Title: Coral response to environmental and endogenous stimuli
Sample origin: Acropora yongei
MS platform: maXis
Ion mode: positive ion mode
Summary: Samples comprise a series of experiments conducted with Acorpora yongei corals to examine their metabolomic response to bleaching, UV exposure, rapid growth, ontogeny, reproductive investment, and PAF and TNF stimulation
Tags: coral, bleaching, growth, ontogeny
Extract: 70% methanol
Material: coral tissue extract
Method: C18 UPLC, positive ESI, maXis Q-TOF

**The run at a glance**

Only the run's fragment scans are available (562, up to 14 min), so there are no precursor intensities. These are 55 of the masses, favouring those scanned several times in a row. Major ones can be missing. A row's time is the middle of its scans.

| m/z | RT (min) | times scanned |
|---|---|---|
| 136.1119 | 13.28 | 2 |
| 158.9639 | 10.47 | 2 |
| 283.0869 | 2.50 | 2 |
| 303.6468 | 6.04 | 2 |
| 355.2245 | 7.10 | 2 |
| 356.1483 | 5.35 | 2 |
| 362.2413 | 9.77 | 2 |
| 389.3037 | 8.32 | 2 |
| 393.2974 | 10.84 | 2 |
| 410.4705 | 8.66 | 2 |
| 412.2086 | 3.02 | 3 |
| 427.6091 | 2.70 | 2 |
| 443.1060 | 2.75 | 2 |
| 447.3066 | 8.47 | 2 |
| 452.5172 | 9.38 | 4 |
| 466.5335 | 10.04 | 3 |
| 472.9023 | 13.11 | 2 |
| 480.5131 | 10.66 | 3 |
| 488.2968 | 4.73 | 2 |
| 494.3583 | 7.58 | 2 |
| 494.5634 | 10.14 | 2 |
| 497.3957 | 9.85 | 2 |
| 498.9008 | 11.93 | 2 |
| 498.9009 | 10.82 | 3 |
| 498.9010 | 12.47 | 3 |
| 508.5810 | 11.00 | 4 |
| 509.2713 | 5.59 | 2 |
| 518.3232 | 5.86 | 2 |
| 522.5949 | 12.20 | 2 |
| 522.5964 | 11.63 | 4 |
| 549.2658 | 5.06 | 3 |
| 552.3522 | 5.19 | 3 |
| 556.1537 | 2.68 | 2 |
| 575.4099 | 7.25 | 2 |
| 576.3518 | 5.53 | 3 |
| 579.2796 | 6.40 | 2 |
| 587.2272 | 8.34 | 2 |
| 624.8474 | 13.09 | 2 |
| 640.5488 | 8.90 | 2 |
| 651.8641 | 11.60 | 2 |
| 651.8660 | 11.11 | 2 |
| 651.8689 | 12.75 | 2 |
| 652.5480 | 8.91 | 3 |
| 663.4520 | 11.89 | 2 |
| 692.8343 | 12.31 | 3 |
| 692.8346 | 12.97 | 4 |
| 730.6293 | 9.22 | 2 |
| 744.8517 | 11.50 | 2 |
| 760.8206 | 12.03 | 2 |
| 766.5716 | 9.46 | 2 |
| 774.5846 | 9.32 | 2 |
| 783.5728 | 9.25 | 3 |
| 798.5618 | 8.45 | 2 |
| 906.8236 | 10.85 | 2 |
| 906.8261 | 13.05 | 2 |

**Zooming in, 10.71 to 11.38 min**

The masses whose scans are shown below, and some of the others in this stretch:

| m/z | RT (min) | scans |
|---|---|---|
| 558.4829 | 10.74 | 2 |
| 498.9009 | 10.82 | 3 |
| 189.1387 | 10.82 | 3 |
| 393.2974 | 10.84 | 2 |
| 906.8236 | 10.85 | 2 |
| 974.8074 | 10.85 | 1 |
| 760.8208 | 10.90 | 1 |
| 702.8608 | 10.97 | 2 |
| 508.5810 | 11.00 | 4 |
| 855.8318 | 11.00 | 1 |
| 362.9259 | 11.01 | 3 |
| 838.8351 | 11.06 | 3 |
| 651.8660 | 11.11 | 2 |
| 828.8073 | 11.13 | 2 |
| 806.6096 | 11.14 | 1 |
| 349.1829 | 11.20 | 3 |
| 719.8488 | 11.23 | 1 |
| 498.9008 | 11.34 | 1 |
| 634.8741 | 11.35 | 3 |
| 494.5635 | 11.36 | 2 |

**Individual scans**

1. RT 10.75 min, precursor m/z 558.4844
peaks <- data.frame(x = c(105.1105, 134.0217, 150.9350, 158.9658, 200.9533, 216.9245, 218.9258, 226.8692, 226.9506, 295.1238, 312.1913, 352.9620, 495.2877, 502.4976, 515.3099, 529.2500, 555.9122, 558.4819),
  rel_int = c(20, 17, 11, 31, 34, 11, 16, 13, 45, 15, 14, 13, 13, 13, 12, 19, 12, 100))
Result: Tentative composition C34H65NNaO3+. Another ion of the same compound would help confirm this. Some main peaks are unassigned, so the spectrum may be mixed.

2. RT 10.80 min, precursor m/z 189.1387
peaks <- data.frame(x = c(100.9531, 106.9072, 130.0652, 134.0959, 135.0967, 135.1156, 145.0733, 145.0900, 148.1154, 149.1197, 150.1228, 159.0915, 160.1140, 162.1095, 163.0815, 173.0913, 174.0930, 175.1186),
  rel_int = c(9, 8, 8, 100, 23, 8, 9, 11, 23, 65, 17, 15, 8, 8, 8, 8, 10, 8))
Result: The ion is C12H17N2+. A better scan would help confirm this. Confidence 0.92.
Peak assignments:
- 159.0915 C10H11N2+ (loss of C2H6)
- 135.1156 C10H15+ (loss of C2H2N2)
- 134.0959 C9H12N+ (loss of C3H5N)
- 130.0652 C9H8N+ (loss of C3H9N)

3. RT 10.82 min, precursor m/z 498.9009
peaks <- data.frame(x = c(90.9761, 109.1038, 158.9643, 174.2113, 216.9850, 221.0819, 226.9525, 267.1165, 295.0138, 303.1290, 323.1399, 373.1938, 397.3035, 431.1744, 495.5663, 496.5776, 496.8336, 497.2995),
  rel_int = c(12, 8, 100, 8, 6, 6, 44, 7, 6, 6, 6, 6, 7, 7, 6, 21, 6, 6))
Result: Reads as salt cluster ion. A better scan would help confirm this. Confidence 0.78.

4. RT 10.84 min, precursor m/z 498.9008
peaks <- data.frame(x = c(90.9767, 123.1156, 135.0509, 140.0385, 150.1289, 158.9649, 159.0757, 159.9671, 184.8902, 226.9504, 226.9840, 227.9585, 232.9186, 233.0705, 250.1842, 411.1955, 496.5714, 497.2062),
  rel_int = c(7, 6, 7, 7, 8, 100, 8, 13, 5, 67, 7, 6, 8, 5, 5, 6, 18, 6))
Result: Reads as salt cluster ion. Confidence 0.80.

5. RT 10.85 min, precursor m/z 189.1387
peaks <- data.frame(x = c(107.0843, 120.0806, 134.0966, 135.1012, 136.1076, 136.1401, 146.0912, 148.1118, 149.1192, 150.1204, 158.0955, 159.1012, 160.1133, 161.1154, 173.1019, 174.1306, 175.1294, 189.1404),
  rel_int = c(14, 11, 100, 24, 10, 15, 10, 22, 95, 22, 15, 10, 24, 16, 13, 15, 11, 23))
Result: Tentative composition C12H17N2+. A better scan would help confirm this. Confidence 0.79.
Peak assignments:
- 189.1404 C12H17N2+ (precursor)
- 160.1133 C11H14N+ (loss of CH3N)
- 158.0955 C11H12N+ (loss of CH5N)
- 148.1118 C10H14N+ (loss of C2H3N)
- 134.0966 C9H12N+ (loss of C3H5N)
- 120.0806 C8H10N+ (loss of C4H7N)
- 107.0843 C8H11+ (loss of C4H6N2)

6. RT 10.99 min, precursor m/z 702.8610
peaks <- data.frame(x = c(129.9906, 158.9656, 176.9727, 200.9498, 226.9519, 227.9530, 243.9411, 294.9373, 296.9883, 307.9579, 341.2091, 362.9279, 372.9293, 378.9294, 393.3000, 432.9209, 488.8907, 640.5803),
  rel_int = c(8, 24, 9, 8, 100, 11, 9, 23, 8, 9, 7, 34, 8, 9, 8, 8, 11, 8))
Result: Reads as salt cluster ion. A better scan would help confirm this. Confidence 0.80.

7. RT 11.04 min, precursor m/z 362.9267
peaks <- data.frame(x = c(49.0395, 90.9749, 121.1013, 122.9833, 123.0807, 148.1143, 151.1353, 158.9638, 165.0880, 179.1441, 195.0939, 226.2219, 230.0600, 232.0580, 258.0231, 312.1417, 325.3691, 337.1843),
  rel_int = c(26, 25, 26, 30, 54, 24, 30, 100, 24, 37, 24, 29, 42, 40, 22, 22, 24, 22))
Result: Reads as salt cluster ion. A better scan would help confirm this. Confidence 0.66.

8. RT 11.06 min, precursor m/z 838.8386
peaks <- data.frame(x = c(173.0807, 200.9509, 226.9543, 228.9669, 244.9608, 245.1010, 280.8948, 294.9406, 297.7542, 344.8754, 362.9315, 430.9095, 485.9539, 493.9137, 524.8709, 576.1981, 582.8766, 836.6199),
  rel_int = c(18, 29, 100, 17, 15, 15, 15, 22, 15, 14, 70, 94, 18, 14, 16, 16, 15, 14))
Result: Reads as salt cluster ion. A better scan would help confirm this. Confidence 0.72.

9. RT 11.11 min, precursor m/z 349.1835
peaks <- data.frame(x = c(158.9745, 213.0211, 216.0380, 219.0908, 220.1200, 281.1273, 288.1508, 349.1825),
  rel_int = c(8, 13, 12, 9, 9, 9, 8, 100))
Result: Tentative composition C18H23F2N4O+.

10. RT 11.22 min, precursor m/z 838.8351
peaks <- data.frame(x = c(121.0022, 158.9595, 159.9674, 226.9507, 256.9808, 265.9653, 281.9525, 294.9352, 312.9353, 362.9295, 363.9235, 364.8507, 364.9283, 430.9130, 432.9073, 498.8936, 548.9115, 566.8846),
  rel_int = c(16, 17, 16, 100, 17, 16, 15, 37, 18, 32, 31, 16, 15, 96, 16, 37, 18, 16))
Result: Reads as salt cluster ion. A better scan would help confirm this. Confidence 0.72.

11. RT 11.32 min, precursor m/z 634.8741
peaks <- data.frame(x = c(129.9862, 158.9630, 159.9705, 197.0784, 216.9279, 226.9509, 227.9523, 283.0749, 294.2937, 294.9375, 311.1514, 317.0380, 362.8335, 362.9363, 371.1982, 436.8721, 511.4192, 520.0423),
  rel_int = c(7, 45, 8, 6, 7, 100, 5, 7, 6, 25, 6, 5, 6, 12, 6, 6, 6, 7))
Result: Reads as salt cluster ion. A better scan would help confirm this. Confidence 0.77.

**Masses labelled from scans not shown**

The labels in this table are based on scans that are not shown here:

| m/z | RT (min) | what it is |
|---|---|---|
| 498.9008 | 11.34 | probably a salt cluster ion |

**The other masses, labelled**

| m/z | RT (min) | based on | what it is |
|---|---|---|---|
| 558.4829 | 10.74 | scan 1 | tentatively C34H65NNaO3+ (the spectrum may be mixed) |
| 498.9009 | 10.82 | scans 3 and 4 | probably a salt cluster ion |
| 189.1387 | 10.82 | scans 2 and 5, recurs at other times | probably C12H17N2+ (perhaps background, or a peak's tail) |
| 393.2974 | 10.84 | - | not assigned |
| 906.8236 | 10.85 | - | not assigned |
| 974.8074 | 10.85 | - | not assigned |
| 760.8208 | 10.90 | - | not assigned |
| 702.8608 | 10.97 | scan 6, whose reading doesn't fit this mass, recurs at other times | not assigned (perhaps background, or a peak's tail) |
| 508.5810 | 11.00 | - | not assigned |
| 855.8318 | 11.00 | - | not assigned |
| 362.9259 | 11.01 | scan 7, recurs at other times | probably a salt cluster ion (perhaps background, or a peak's tail) |
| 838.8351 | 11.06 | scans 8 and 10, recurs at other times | probably a salt cluster ion (perhaps background, or a peak's tail) |
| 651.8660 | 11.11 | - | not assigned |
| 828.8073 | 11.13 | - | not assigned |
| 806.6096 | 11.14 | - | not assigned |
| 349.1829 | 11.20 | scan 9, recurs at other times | tentatively C18H23F2N4O+ (perhaps background, or a peak's tail) |
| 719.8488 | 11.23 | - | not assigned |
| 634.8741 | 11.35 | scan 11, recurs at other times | probably a salt cluster ion (perhaps background, or a peak's tail) |
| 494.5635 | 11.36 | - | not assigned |